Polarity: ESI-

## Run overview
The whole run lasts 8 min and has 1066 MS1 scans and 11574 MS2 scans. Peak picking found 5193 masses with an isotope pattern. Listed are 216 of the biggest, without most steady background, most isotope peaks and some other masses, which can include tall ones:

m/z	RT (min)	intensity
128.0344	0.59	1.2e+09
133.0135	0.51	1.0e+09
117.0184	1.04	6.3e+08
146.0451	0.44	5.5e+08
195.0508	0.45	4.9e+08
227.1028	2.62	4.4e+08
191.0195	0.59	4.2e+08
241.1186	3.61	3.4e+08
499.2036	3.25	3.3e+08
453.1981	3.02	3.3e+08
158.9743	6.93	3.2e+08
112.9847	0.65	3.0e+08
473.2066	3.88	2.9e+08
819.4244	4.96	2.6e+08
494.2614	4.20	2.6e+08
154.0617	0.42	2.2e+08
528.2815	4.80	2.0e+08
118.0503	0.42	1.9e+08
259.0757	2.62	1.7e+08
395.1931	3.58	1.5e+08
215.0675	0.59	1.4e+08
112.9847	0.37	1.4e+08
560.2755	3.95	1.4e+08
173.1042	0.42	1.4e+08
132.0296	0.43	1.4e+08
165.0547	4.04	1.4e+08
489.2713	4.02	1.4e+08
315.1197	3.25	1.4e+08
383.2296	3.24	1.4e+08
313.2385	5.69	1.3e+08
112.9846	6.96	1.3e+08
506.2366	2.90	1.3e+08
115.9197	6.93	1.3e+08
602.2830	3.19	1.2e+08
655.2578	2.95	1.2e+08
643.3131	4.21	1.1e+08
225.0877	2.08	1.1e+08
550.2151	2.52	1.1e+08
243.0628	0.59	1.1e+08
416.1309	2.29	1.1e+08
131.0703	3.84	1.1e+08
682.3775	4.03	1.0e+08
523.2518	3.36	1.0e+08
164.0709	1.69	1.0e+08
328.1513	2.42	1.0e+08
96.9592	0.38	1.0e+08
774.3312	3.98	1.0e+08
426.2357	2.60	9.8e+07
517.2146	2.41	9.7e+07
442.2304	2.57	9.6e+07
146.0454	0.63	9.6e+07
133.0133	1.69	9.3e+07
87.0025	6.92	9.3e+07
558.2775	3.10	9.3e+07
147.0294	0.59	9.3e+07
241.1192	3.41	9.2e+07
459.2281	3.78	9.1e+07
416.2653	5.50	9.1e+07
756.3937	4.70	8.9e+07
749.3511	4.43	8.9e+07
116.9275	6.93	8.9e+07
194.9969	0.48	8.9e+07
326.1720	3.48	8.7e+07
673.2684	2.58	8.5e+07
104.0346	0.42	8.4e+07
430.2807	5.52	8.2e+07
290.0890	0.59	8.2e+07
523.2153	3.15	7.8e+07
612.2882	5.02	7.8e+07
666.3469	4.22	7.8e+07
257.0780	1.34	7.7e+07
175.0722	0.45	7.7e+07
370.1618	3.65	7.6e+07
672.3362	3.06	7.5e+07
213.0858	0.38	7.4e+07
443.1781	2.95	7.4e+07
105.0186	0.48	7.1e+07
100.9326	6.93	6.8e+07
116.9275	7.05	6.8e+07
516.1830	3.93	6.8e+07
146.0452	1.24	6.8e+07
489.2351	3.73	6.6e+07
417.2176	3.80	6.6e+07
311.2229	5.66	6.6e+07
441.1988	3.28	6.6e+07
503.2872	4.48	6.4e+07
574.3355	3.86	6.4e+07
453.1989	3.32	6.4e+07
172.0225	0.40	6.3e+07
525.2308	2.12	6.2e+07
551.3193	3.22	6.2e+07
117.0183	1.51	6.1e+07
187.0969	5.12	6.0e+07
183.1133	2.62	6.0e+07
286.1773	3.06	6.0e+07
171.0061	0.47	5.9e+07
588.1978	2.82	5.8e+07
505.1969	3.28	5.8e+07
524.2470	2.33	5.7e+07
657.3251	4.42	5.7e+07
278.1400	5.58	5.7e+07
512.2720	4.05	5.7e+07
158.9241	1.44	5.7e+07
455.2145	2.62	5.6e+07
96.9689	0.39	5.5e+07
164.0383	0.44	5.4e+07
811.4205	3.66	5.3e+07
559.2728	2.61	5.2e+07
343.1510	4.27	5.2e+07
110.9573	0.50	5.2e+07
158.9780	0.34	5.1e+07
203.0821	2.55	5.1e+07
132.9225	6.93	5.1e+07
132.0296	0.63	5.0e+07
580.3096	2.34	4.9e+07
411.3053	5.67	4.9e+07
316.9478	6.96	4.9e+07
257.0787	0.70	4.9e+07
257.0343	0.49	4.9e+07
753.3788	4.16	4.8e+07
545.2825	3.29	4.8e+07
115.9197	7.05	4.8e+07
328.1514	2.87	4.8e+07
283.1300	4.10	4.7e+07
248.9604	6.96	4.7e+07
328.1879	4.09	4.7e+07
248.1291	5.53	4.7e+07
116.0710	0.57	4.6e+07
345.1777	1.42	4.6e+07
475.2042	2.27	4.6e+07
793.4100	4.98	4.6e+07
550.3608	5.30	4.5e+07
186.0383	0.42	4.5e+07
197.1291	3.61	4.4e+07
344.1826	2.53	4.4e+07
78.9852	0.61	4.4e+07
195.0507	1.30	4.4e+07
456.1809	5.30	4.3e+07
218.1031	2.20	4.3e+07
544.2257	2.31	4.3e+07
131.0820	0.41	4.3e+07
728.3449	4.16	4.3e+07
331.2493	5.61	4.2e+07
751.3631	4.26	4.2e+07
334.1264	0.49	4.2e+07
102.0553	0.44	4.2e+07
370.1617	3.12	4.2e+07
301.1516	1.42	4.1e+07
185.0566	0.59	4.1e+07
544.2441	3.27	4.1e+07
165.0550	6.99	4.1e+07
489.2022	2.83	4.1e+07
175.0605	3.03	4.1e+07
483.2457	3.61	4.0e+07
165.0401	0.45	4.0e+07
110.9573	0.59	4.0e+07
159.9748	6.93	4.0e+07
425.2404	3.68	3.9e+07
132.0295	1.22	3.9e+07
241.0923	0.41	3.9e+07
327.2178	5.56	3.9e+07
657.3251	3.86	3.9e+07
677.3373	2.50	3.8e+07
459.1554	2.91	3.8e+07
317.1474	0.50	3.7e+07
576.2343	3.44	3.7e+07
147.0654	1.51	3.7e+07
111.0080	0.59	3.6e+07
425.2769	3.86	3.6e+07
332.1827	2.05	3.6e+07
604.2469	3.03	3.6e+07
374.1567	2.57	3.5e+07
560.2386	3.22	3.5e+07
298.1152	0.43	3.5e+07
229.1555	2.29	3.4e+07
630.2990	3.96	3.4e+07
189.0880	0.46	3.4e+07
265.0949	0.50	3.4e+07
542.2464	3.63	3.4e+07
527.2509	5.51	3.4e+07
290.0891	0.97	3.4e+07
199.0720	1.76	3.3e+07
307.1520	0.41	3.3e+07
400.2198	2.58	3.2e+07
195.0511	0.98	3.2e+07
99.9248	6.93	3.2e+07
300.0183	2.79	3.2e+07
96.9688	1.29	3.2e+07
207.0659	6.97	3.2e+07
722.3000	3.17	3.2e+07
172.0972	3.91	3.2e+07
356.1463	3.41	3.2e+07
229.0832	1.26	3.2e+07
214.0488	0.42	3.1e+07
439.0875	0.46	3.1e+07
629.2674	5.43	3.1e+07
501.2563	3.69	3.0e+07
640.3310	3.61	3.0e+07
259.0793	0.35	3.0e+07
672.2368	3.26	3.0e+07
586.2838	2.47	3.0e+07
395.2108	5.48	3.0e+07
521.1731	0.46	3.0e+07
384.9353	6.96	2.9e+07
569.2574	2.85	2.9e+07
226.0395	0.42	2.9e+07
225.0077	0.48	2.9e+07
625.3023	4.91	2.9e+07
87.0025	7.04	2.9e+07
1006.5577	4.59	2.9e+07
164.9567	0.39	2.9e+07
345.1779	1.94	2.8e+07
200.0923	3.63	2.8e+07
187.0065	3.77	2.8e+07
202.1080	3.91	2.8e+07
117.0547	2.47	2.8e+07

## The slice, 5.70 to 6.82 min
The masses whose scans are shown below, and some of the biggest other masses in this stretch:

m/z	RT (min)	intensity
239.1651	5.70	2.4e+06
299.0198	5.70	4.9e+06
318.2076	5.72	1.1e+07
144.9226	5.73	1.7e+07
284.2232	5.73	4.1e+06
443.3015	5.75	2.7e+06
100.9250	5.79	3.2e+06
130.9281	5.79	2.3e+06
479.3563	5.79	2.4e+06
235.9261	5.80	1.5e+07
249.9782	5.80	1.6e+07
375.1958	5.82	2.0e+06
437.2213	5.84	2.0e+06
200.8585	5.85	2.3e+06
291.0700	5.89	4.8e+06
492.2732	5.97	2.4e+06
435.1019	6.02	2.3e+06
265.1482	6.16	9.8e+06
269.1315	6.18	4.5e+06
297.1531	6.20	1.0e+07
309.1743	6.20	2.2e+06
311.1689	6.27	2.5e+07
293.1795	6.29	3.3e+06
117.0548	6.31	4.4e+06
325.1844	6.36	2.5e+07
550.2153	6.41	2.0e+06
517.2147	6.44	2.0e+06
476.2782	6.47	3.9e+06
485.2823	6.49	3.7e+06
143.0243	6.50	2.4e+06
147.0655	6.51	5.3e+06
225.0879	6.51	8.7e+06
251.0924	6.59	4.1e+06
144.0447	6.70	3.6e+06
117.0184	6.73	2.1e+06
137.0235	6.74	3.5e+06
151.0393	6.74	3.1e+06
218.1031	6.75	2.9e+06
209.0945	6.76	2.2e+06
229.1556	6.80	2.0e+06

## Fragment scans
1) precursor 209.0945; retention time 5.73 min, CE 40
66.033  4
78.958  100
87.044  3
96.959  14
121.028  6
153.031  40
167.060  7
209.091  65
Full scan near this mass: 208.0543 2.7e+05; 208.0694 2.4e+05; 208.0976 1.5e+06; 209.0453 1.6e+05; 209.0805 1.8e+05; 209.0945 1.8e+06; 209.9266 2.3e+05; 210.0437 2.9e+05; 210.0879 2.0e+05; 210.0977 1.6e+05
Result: [M-H]- of C8H19O4P; a weak lead is Di-n-butyl phosphate, CCCCOP(=O)(O)OCCCC or something close to it. Likely class: Organic phosphoric acids and derivatives.
Candidates for C8H19O4P [M-H]-, with the chance of each: Di-n-butyl phosphate, CCCCOP(=O)(O)OCCCC: 45%; ditert-butyl hydrogen phosphate, CC(C)(C)OP(=O)(O)OC(C)(C)C: 4%; bis(2-methylpropyl) hydrogen phosphate, CC(C)COP(=O)(O)OCC(C)C: 4%; none of these: 47%
Peak assignments: 78.958 O3P- loss of C8H18O; 153.031 C4H10O4P- loss of C4H8; 209.091 C8H18O4P- (precursor)

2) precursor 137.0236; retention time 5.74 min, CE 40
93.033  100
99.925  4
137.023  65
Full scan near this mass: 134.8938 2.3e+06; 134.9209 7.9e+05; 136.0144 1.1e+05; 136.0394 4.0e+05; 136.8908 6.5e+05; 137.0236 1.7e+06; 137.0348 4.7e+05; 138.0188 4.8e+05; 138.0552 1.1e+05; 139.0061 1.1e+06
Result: C7H5O3-; most likely C7H6O3 as [M-H]-. No structure assigned.
Candidates for C7H6O3 [M-H]-, with the chance of each: Salicylic acid, O=C(O)c1ccccc1O: 28%; 4-Hydroxybenzoic acid, O=C(O)c1ccc(O)cc1: 15%; O=C(O)C1=CC(=CO)C=C1: 9%; 3-hydroxybenzoic acid, O=C(O)c1cccc(O)c1: 9%; none of these: 39%
Peak assignments: 93.033 C6H5O- loss of CO2; 137.023 C7H5O3- (precursor)

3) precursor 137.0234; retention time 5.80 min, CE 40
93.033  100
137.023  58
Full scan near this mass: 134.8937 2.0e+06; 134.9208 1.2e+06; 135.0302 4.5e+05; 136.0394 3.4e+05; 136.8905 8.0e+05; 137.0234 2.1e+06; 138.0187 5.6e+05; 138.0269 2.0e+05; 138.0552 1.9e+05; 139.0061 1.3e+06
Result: C7H5O3-; most likely C7H6O3 as [M-H]-. No structure assigned. A better scan would help confirm this.
Candidates for C7H6O3 [M-H]-, with the chance of each: Salicylic acid, O=C(O)c1ccccc1O: 23%; 4-Hydroxybenzoic acid, O=C(O)c1ccc(O)cc1: 12%; O=C(O)C1=CC(=CO)C=C1: 7%; 3-hydroxybenzoic acid, O=C(O)c1cccc(O)c1: 7%; none of these: 51%
Peak assignments: 93.033 C6H5O- loss of CO2; 137.023 C7H5O3- (precursor)

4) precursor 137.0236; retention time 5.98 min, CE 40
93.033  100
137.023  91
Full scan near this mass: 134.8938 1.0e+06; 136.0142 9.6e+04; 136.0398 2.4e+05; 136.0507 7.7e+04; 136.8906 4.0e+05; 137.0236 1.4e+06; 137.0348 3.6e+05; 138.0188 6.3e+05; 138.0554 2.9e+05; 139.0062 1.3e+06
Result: C7H5O3-; most likely C7H6O3 as [M-H]-. No structure assigned. Likely class: Benzene and substituted derivatives.
Peak assignments: 93.033 C6H5O- loss of CO2; 137.023 C7H5O3- (precursor)

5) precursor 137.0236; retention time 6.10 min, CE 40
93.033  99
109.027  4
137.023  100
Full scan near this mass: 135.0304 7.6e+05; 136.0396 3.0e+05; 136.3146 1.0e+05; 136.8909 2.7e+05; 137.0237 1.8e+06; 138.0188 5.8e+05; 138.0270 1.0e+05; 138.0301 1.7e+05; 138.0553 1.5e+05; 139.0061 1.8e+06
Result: C7H5O3-; most likely C7H6O3 as [M-H]-. No structure assigned.
Candidates for C7H6O3 [M-H]-, with the chance of each: 4-Hydroxybenzoic acid, O=C(O)c1ccc(O)cc1: 34%; Salicylic acid, O=C(O)c1ccccc1O: 15%; 3-oxocyclohexa-1,4-diene-1-carboxylic acid, O=C1C=CCC(C(=O)O)=C1: 3%; none of these: 48%
Peak assignments: 93.033 C6H5O- loss of CO2; 109.027 C6H5O2- loss of CO; 137.023 C7H5O3- (precursor)

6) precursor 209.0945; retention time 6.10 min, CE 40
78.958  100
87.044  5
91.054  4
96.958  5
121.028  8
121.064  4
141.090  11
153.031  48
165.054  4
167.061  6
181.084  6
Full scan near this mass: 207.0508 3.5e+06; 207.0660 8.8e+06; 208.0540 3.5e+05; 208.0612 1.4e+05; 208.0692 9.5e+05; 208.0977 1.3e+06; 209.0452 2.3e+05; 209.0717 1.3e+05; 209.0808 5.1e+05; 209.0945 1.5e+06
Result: C8H18O4P-; most likely C8H19O4P as [M-H]-. No structure assigned.
Candidates for C8H19O4P [M-H]-, with the chance of each: Di-n-butyl phosphate, CCCCOP(=O)(O)OCCCC: 22%; ditert-butyl hydrogen phosphate, CC(C)(C)OP(=O)(O)OC(C)(C)C: 6%; bis(2-methylpropyl) hydrogen phosphate, CC(C)COP(=O)(O)OCC(C)C: 4%; none of these: 68%
Peak assignments: 78.958 O3P- loss of C8H18O; 91.054 C7H7-; 121.064 C8H9O-; 153.031 C4H10O4P- loss of C4H8

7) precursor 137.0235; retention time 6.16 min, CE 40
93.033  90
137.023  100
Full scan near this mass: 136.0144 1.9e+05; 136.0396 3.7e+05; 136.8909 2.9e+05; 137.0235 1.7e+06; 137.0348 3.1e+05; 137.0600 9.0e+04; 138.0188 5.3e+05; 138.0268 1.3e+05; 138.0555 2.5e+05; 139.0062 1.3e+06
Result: Tentatively Salicylic acid, O=C(O)c1ccccc1O (C7H6O3, [M-H]-).
Candidates for C7H6O3 [M-H]-, with the chance of each: Salicylic acid, O=C(O)c1ccccc1O: 52%; 4-Hydroxybenzoic acid, O=C(O)c1ccc(O)cc1: 14%; O=C(O)C1=CC(=CO)C=C1: 7%; 3-hydroxybenzoic acid, O=C(O)c1cccc(O)c1: 6%; none of these: 21%
Peak assignments: 93.033 C6H5O- loss of CO2; 137.023 C7H5O3- (precursor)

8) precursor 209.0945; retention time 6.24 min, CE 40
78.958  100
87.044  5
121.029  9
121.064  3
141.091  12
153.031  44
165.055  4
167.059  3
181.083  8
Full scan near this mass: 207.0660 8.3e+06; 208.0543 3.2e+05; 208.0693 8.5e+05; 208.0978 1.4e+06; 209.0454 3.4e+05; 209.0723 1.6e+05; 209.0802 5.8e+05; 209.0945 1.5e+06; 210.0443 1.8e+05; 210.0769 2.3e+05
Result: C8H18O4P-; most likely C8H19O4P as [M-H]-. No structure assigned.
Candidates for C8H19O4P [M-H]-, with the chance of each: Di-n-butyl phosphate, CCCCOP(=O)(O)OCCCC: 22%; ditert-butyl hydrogen phosphate, CC(C)(C)OP(=O)(O)OC(C)(C)C: 6%; bis(2-methylpropyl) hydrogen phosphate, CC(C)COP(=O)(O)OCC(C)C: 4%; none of these: 68%
Peak assignments: 78.958 O3P- loss of C8H18O; 153.031 C4H10O4P- loss of C4H8

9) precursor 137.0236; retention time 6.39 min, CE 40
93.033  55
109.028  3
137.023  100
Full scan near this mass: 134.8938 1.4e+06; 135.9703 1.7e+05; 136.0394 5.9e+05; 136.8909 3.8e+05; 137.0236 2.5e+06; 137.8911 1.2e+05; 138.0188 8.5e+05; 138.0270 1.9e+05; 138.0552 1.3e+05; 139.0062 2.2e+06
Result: C7H5O3-; most likely C7H6O3 as [M-H]-. No structure assigned. A better scan would help confirm this.
Candidates for C7H6O3 [M-H]-, with the chance of each: Salicylic acid, O=C(O)c1ccccc1O: 47%; 4-Hydroxybenzoic acid, O=C(O)c1ccc(O)cc1: 12%; O=C(O)C1=CC(=CO)C=C1: 7%; 3-hydroxybenzoic acid, O=C(O)c1cccc(O)c1: 6%; none of these: 28%
Peak assignments: 93.033 C6H5O- loss of CO2; 109.028 C6H5O2- loss of CO; 137.023 C7H5O3- (precursor)

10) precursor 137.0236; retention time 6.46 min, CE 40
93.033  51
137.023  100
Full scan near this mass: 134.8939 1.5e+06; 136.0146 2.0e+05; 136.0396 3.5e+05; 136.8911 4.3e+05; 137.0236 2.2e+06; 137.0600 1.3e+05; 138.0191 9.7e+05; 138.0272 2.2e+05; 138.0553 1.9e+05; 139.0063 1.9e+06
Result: Tentatively Salicylic acid, O=C(O)c1ccccc1O (C7H6O3, [M-H]-).
Candidates for C7H6O3 [M-H]-, with the chance of each: Salicylic acid, O=C(O)c1ccccc1O: 52%; 4-Hydroxybenzoic acid, O=C(O)c1ccc(O)cc1: 14%; O=C(O)C1=CC(=CO)C=C1: 7%; 3-hydroxybenzoic acid, O=C(O)c1cccc(O)c1: 6%; none of these: 21%
Peak assignments: 93.033 C6H5O- loss of CO2; 137.023 C7H5O3- (precursor)

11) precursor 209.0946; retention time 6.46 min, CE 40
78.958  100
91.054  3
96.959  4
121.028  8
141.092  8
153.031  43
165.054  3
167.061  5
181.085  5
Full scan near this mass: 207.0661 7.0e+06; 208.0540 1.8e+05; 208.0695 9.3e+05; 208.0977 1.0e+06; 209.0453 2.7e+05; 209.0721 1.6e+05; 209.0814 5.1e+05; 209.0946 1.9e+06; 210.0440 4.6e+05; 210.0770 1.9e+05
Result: Mass differences fit C4H8 to 153.031. Ranked ion formulas (unconfirmed): C8H18O4P- 0.72. The first would be C8H19O4P as [M-H]-. Assuming C8H18O4P-: assigned product ions: 153.031 C4H10O4P-, 78.958 O3P-.

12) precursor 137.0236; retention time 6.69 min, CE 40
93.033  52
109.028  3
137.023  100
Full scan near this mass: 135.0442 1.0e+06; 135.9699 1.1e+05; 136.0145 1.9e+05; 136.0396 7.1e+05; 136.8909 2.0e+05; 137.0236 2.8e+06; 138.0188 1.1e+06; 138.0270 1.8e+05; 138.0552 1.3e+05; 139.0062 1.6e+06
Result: Tentatively Salicylic acid, O=C(O)c1ccccc1O (C7H6O3, [M-H]-).
Candidates for C7H6O3 [M-H]-, with the chance of each: Salicylic acid, O=C(O)c1ccccc1O: 52%; 4-Hydroxybenzoic acid, O=C(O)c1ccc(O)cc1: 14%; O=C(O)C1=CC(=CO)C=C1: 7%; 3-hydroxybenzoic acid, O=C(O)c1cccc(O)c1: 6%; none of these: 21%
Peak assignments: 93.033 C6H5O- loss of CO2; 109.028 C6H5O2- loss of CO; 137.023 C7H5O3- (precursor)

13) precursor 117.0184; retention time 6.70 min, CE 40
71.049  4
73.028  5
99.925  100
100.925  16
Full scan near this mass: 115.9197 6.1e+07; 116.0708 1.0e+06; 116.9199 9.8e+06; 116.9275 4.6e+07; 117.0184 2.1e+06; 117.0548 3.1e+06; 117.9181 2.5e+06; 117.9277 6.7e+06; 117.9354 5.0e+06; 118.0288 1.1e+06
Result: Ion formula C4H5O4-; adduct and structure open. The spectrum may be mixed.

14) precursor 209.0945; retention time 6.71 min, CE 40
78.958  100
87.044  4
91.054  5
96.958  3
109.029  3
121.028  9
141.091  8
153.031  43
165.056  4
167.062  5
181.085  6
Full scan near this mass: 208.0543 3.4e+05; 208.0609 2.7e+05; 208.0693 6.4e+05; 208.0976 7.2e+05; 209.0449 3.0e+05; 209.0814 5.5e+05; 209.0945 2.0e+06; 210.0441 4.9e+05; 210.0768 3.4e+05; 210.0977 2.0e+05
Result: Mass differences fit C4H8 to 153.031. Ranked ion formulas (unconfirmed): C8H18O4P- 0.73. The first would be C8H19O4P as [M-H]-. Assuming C8H18O4P-: assigned product ions: 153.031 C4H10O4P-, 91.054 C7H7-, 78.958 O3P-.

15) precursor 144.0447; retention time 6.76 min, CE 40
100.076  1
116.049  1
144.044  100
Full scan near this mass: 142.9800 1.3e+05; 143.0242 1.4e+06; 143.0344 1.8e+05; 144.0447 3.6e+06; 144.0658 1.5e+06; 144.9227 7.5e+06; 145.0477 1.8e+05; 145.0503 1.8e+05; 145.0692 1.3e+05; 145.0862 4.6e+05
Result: Best ion formula, uncertain: C9H6NO-.

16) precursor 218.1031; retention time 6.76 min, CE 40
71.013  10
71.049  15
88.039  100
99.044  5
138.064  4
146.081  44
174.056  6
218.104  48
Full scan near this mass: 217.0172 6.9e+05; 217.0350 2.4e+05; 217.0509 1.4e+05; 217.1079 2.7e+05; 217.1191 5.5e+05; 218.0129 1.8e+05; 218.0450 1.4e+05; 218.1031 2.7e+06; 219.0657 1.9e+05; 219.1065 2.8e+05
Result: [M-H]-, C9H17NO5, C(O)(C(=O)NCCC(=O)O)C(C)(C)CO, pantothenic acid [level 2].
Peak assignments: 71.013 C3H3O2- loss of C6H13NO3; 71.049 C4H7O- (*C(C)(C)CO); 88.039 C3H6NO2- loss of C6H10O3; 99.044 C5H7O2- loss of C4H9NO3; 146.081 C6H12NO3- (*NC(=O)C(O)C(C)(C)CO); 218.104 C9H16NO5- (precursor)

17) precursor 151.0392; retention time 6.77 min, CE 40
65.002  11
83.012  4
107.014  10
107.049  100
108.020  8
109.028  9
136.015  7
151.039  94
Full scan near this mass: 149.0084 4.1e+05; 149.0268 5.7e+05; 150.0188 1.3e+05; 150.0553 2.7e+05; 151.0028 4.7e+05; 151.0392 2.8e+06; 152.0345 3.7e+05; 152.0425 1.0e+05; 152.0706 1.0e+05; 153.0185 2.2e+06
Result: C8H7O3-; most likely C8H8O3 as [M-H]-. No structure assigned.
Candidates for C8H8O3 [M-H]-, with the chance of each: 2',4'-dihydroxyacetophenone, CC(=O)c1ccc(O)cc1O: 3%; 2,6-dihydroxyacetophenone, CC(=O)c1c(O)cccc1O: 3%; 3',5'-Dihydroxyacetophenone, CC(=O)c1cc(O)cc(O)c1: 3%; Orsellinaldehyde, Cc1cc(O)cc(O)c1C=O: 3%; 4-hydroxyphenylacetic acid, O=C(O)Cc1ccc(O)cc1: 3%; none of these: 85%
Peak assignments: 65.002 C4HO- loss of C4H6O2; 83.012 C4H3O2- loss of C4H4O; 107.049 C7H7O- loss of CO2; 109.028 C6H5O2- loss of C2H2O; 151.039 C8H7O3- (precursor)

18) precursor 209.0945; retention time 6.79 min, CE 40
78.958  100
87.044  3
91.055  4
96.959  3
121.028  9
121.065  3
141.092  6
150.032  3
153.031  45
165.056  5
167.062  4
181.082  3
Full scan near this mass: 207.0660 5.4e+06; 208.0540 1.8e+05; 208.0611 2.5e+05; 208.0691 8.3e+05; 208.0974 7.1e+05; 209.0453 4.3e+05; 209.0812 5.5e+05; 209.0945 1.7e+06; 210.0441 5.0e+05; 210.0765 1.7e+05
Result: Mass differences fit C4H8 to 153.031. Ranked ion formulas (unconfirmed): C8H18O4P- 0.74. The first would be C8H19O4P as [M-H]-. Assuming C8H18O4P-: assigned ions: 153.031 C4H10O4P-, 78.958 O3P-.

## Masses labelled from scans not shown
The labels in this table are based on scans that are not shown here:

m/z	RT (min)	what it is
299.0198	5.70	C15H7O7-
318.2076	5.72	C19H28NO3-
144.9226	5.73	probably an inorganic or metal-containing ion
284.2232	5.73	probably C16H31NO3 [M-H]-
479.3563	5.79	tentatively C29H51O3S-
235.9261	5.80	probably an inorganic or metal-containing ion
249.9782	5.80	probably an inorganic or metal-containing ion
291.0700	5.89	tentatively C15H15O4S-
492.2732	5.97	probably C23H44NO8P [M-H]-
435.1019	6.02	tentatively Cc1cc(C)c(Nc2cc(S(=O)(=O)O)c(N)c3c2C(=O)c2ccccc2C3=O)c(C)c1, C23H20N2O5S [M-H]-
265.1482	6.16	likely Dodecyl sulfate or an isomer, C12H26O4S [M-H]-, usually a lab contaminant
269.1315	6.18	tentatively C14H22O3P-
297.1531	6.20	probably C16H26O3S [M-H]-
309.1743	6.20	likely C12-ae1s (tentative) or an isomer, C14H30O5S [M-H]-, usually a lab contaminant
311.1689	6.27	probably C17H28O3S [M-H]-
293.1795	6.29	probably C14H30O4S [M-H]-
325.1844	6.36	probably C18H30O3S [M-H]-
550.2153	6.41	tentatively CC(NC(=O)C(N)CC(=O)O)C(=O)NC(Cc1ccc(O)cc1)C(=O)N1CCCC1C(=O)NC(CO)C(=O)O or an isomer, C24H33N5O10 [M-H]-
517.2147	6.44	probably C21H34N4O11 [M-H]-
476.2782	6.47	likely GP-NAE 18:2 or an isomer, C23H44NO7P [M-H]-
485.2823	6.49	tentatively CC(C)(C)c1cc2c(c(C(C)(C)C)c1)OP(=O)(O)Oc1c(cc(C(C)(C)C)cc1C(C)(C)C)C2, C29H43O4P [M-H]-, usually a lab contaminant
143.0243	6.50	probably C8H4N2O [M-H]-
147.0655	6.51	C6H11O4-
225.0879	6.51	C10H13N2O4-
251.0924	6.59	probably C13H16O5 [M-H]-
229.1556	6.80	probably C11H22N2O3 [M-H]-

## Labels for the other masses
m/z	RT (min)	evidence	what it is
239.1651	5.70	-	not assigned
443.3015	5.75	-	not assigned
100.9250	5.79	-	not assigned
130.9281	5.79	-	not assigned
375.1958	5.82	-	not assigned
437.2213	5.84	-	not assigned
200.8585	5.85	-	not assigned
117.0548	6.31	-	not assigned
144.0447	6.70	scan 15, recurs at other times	tentatively C9H6NO- (perhaps background, or a peak's tail)
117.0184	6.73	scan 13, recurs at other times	probably C4H5O4- (the spectrum may be mixed) (perhaps background, or a peak's tail)
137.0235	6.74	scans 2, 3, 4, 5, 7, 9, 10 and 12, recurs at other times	tentatively Salicylic acid, C7H6O3 [M-H]- (perhaps background, or a peak's tail)
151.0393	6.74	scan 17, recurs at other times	probably C8H8O3 [M-H]- (perhaps background, or a peak's tail)
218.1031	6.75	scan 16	putatively pantothenic acid, C9H17NO5 [M-H]-
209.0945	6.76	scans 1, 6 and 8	tentatively Di-n-butyl phosphate or an isomer, C8H19O4P [M-H]-, usually a lab contaminant